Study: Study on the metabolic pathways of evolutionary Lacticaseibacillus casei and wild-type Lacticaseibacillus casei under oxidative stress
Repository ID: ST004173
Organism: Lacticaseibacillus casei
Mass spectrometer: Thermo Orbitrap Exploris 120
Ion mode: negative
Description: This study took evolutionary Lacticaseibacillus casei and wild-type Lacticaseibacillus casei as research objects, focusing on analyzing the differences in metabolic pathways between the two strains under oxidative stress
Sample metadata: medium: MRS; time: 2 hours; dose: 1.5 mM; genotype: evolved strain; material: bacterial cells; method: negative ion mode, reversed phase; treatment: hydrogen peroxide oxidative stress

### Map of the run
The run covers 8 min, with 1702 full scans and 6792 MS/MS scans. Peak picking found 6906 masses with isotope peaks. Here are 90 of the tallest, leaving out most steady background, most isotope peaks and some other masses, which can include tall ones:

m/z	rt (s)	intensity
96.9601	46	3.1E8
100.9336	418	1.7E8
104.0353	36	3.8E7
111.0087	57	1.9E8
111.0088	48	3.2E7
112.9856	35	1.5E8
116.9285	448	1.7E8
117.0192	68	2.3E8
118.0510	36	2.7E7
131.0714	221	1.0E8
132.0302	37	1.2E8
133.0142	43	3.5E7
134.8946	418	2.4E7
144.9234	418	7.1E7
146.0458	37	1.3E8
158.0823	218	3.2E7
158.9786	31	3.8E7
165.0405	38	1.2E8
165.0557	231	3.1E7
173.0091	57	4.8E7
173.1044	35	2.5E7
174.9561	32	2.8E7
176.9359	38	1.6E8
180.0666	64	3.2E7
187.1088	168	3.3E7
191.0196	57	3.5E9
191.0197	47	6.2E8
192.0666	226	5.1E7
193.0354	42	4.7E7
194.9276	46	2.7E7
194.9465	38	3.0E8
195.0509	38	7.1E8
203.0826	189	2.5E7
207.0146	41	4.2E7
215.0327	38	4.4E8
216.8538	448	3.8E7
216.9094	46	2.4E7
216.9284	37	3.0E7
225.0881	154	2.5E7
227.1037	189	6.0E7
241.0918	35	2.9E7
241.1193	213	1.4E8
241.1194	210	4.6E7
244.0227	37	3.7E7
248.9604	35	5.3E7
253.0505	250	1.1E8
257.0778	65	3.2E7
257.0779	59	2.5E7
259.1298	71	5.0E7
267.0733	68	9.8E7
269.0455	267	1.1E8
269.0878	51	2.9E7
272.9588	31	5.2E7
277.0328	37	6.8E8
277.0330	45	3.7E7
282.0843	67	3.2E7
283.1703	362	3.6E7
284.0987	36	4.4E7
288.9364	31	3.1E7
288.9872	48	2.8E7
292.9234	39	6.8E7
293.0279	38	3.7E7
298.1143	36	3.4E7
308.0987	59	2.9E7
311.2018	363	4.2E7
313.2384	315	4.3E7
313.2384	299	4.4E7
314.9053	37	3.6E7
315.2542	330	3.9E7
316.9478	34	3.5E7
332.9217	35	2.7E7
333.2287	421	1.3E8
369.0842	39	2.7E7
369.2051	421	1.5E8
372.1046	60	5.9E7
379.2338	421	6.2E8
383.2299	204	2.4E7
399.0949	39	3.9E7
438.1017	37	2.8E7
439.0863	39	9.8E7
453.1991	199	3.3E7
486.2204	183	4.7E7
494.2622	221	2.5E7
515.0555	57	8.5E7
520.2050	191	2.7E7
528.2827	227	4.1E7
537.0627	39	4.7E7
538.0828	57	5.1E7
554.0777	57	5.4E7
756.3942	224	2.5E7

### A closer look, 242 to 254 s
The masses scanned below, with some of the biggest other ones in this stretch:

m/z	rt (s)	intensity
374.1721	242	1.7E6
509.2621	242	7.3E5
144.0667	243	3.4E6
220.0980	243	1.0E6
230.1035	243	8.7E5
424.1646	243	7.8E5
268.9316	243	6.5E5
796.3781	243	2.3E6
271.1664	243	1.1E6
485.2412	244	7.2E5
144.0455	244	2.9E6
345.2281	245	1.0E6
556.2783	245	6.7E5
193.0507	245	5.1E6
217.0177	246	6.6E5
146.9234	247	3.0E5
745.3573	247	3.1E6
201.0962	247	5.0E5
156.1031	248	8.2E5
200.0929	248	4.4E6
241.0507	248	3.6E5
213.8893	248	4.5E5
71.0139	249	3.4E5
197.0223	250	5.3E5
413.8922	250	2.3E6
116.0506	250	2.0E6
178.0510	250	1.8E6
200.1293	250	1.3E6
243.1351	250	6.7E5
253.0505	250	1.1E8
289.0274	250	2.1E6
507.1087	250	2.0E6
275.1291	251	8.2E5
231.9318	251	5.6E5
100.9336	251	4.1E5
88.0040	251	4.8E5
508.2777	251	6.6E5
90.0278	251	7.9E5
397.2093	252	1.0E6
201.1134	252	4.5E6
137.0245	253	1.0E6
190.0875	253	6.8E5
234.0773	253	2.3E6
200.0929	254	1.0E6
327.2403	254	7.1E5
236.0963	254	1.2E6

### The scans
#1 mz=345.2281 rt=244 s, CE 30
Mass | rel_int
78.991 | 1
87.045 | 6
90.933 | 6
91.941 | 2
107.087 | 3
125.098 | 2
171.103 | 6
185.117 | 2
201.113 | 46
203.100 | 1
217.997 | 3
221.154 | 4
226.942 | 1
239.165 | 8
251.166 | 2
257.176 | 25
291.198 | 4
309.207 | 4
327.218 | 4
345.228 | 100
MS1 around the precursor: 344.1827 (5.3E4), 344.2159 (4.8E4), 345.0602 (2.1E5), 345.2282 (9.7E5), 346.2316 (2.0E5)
A weak lead: FA 18:1;O4, C18H34O6, [M-H]-.
Assigned peaks:
  87.045 = C4H7O2-
  107.087 = C8H11-
  171.103 = C9H15O3- (loss of C9H18O3)
  201.113 = C10H17O4- (loss of C8H16O2)
  239.165 = C14H23O3- (loss of C4H10O3)
  257.176 = C14H25O4- (loss of C4H8O2)
  309.207 = C18H29O4- (loss of 2 H2O)
  327.218 = C18H31O5- (loss of H2O)
  345.228 = C18H33O6- precursor

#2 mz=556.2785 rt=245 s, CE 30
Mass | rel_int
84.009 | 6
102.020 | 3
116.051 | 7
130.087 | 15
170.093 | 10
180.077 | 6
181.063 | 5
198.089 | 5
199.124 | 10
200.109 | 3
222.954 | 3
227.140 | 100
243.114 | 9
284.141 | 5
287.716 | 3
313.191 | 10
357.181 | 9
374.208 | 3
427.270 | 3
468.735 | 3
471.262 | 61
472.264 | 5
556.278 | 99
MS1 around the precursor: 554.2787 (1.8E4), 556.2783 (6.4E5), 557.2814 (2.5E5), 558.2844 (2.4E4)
C28H38N5O7-; most likely C28H39N5O7 as [M-H]-. No structure assigned.
Assigned peaks:
  84.009 = C3H2NO2-
  116.051 = C8H6N-
  130.087 = C6H12NO2-
  170.093 = C7H12N3O2-
  180.077 = C8H10N3O2-
  181.063 = C8H9N2O3-
  198.089 = C8H12N3O3-
  199.124 = C13H15N2-
  227.140 = C11H19N2O3-
  243.114 = C14H15N2O2-
  284.141 = C16H18N3O2-
  313.191 = C19H25N2O2-
  357.181 = C20H25N2O4- (loss of C8H13N3O3)
  471.262 = C25H35N4O5- (loss of C3H3NO2)
  556.278 = C28H38N5O7- precursor
Candidates for C28H39N5O7 [M-H]-, with the chance of each:
  CC(C)CC(NC(=O)C1CCCN1C(=O)C(Cc1ccccc1)NC(=O)C1CCCN1C(=O)CNC=O)C(=O)O (in silico) 6%
  CCC(C)C(NC(=O)C1CCCN1C(=O)C(Cc1ccccc1)NC(=O)C1CCCN1C(=O)CNC=O)C(=O)O (in silico) 4%
  none of these 90%

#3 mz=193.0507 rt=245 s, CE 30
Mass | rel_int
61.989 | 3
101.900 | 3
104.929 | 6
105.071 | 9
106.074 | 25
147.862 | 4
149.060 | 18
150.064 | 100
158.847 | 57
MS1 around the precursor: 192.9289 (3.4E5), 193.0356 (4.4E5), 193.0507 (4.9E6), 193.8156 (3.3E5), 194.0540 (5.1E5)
C10H9O4-; most likely C10H10O4 as [M-H]-. No structure assigned. Much of the strong signal is not assigned to this ion.

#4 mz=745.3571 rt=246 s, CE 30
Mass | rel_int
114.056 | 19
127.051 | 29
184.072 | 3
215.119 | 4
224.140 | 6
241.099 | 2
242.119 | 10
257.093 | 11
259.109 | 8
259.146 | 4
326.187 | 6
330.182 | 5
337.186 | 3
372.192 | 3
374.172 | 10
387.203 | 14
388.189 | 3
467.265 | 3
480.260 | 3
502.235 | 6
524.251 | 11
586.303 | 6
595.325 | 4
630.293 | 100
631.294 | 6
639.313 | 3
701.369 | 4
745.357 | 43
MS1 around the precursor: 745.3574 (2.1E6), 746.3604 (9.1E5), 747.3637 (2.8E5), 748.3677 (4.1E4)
C39H49N6O9-; most likely C39H50N6O9 as [M-H]-. No structure assigned.
Assigned peaks:
  114.056 = C5H8NO2-
  127.051 = C5H7N2O2-
  224.140 = C11H18N3O2-
  242.119 = C15H16NO2-
  257.093 = C14H13N2O3-
  259.109 = C14H15N2O3-
  326.187 = C19H24N3O2-
  330.182 = C18H24N3O3-
  374.172 = C19H24N3O5-
  502.235 = C29H32N3O5-
  524.251 = C27H34N5O6-
  630.293 = C34H40N5O7- (loss of C5H9NO2)
  745.357 = C39H49N6O9- precursor

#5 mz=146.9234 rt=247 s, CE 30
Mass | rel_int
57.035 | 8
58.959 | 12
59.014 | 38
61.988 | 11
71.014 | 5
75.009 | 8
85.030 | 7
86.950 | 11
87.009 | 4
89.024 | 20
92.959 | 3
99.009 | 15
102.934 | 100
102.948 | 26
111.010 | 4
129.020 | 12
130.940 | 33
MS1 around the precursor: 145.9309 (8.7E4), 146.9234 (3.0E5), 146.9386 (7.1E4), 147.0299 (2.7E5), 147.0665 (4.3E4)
Neutral losses: CO2 to 102.934. No formula scored well. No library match. The spectrum may be mixed.

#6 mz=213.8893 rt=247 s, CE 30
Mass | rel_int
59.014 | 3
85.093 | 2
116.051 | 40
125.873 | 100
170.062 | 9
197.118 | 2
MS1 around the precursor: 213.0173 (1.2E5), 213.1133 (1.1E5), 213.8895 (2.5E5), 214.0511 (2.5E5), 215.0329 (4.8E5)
Likely inorganic or metal-containing ion. This scan alone may not settle the call. The spectrum may be mixed.

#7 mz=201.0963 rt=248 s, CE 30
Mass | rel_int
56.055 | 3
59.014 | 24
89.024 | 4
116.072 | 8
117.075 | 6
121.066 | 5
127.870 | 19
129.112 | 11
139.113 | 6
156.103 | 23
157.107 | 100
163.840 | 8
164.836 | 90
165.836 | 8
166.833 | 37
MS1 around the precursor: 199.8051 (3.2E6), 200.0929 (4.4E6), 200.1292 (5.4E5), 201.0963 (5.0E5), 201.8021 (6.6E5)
Ion formula C9H14NO4-; adduct and structure open. What was isolated is the M+1 isotope of that ion. The spectrum may be mixed.

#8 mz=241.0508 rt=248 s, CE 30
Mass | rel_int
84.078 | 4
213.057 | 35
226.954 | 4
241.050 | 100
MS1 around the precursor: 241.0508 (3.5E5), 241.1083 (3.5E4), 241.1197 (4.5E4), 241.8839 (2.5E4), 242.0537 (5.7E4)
C14H9O4-; most likely C14H10O4 as [M-H]-. No structure assigned.
Assigned peaks:
  213.057 = C13H9O3- (loss of CO)
  241.050 = C14H9O4- precursor
Candidates for C14H10O4 [M-H]-, with the chance of each:
  O=C1CCC(=O)c2c1c(O)c1ccccc1c2O 37%
  2-ethyl-6-hydroxybenzo[g][1]benzofuran-4,5-dione, CCc1cc2c(o1)-c1cccc(O)c1C(=O)C2=O 6%
  2-ethyl-8-hydroxybenzo[f][1]benzofuran-4,9-dione, CCc1cc2c(o1)C(=O)c1c(O)cccc1C2=O 3%
  none of these 54%

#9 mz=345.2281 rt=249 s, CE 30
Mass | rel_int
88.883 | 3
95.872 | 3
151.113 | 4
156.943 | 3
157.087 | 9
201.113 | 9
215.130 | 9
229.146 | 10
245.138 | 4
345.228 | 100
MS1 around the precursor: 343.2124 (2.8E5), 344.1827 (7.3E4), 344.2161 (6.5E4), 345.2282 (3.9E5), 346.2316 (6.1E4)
Tentative composition C18H33O6-. This scan alone may not settle the call.

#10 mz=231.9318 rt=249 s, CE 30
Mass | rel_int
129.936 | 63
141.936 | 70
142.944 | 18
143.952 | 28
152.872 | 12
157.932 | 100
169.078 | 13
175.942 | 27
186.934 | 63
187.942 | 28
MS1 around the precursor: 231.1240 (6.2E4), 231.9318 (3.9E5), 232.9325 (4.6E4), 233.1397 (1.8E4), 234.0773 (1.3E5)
Likely inorganic or metal-containing ion.

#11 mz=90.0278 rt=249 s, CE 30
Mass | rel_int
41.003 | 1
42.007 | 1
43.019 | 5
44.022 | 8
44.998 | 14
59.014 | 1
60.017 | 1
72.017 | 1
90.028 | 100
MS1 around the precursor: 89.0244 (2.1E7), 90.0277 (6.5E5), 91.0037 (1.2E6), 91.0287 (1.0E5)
Ion formula C3H5O3-; adduct and structure open. What was isolated is the M+1 isotope of that ion.

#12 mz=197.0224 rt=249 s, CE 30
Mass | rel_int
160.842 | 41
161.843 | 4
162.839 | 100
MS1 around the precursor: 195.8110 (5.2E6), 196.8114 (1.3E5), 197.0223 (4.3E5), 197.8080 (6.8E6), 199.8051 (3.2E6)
Likely inorganic or metal-containing ion. The spectrum may be mixed.

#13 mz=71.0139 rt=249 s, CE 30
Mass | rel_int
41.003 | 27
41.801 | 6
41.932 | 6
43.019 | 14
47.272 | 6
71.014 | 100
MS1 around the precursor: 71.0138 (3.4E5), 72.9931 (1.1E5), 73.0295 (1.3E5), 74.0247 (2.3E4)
Ion formula C3H3O2-; adduct and structure open.
Assigned peaks:
  41.003 = C2HO- (loss of CH2O)
  43.019 = C2H3O- (loss of CO)
  71.014 = C3H3O2- precursor
Candidates for C3H4O2 [M-H]-, with the chance of each:
  Acrylic acid, C=CC(=O)O 35%
  3-methylideneoxiran-2-ol, C=C1OC1O 5%
  cycloprop-2-ene-1,2-diol, OC1=CC1O 5%
  none of these 55%

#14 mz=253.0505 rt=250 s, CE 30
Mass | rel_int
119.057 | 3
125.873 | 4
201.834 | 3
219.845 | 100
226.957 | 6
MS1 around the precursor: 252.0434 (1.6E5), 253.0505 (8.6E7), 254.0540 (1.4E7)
Tentative composition C15H9O4-. This scan alone may not settle the call. Much of the strong signal is not assigned to this ion.

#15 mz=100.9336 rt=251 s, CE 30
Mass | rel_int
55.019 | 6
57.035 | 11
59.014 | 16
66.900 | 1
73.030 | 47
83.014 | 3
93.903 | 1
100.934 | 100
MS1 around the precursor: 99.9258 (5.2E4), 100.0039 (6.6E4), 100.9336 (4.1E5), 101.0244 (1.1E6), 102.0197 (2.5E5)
No formula scored well. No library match. The spectrum may be mixed.

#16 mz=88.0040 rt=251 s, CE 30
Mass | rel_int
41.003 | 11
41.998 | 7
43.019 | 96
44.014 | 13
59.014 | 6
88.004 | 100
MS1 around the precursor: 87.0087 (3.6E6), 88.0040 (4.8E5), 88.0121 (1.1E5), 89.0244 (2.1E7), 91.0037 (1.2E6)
Neutral losses: CO2 to 44.014. By mass alone: 41.003 C2HO-. No formula scored well. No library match.

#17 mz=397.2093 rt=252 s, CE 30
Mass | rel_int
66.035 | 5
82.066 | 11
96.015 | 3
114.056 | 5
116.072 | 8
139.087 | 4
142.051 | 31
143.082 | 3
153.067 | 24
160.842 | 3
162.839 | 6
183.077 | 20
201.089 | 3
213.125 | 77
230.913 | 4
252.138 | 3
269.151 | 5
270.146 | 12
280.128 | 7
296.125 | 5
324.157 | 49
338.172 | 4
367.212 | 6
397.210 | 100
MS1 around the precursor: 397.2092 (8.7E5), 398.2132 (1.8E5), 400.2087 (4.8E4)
Ion formula C18H29N4O6-; adduct and structure open.
Assigned peaks:
  66.035 = C4H4N-
  82.066 = C5H8N-
  114.056 = C5H8NO2-
  116.072 = C5H10NO2-
  139.087 = C7H11N2O-
  142.051 = C6H8NO3-
  143.082 = C6H11N2O2-
  153.067 = C7H9N2O2-
  183.077 = C8H11N2O3-
  213.125 = C10H17N2O3- (loss of C8H12N2O3)
  269.151 = C13H21N2O4- (loss of C5H8N2O2)
  270.146 = C12H20N3O4- (loss of C6H9NO2)
  296.125 = C13H18N3O5- (loss of C5H11NO)
  324.157 = C15H22N3O5- (loss of C3H7NO)
  338.172 = C16H24N3O5- (loss of C2H5NO)
  397.210 = C18H29N4O6- precursor

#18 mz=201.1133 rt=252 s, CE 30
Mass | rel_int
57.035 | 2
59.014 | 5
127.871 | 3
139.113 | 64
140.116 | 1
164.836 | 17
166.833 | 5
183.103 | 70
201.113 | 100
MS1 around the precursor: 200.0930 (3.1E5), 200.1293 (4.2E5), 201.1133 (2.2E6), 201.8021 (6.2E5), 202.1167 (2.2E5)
Level 2: Sebacic acid | C10H18O4 | [M-H]- | O=C(O)CCCCCCCCC(=O)O. Compound class: Lipids and lipid-like molecules / Fatty Acyls.
Assigned peaks:
  57.035 = C3H5O- (loss of C7H12O3)
  139.113 = C9H15O- (loss of CH2O3)
  183.103 = C10H15O3- (loss of H2O)
  201.113 = C10H17O4- precursor

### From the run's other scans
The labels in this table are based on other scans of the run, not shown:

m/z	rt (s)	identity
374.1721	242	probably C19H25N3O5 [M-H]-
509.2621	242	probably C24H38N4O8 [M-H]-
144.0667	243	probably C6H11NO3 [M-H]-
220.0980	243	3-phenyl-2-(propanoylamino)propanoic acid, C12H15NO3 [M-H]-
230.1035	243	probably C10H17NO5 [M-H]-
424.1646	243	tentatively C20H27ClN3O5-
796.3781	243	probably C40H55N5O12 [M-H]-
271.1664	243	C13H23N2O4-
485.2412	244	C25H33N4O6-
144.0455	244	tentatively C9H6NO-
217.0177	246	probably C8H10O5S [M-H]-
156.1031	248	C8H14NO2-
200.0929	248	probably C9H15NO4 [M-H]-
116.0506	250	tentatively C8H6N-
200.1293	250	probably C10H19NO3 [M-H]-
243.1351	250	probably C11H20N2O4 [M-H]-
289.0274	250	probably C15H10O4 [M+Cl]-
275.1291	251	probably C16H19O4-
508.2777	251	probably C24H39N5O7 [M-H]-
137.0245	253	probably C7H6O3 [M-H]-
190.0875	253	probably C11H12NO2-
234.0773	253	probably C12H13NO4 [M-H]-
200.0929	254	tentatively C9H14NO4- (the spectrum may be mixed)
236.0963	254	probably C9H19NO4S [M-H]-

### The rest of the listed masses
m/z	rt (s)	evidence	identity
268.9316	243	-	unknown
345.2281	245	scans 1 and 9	tentatively FA 18:1;O4, C18H34O6 [M-H]-
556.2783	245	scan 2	probably C28H39N5O7 [M-H]-
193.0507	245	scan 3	probably C10H10O4 [M-H]- (the spectrum may be mixed)
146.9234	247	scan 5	unknown
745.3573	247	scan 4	probably C39H50N6O9 [M-H]-
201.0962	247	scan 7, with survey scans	probably an isotope peak of 200.0929
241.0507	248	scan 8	probably C14H10O4 [M-H]-
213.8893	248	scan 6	probably an inorganic or metal-containing ion
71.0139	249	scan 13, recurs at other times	C3H3O2- (perhaps background, or a peak's tail)
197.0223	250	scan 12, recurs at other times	probably an inorganic or metal-containing ion (perhaps background, or a peak's tail)
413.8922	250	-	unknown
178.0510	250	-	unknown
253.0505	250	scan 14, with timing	probably [M-H]- of the molecule that gives 289.0274 (C15H10O4)
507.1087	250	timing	probably [2M-H]- of the molecule that gives 289.0274 (C15H10O4)
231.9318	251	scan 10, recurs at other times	probably an inorganic or metal-containing ion (perhaps background, or a peak's tail)
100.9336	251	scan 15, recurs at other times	unknown (perhaps background, or a peak's tail)
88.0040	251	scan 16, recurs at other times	unknown (perhaps background, or a peak's tail)
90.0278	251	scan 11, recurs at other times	perhaps an isotope peak of C3H5O3- (perhaps background, or a peak's tail)
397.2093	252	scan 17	C18H29N4O6-
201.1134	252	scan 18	putatively Sebacic acid, C10H18O4 [M-H]-
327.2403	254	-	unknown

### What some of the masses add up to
- At 250 s, 3 masses probably come from one molecule, C15H10O4: 289.0274 [M+Cl]-, 253.0505 [M-H]- and 507.1087 [2M-H]-.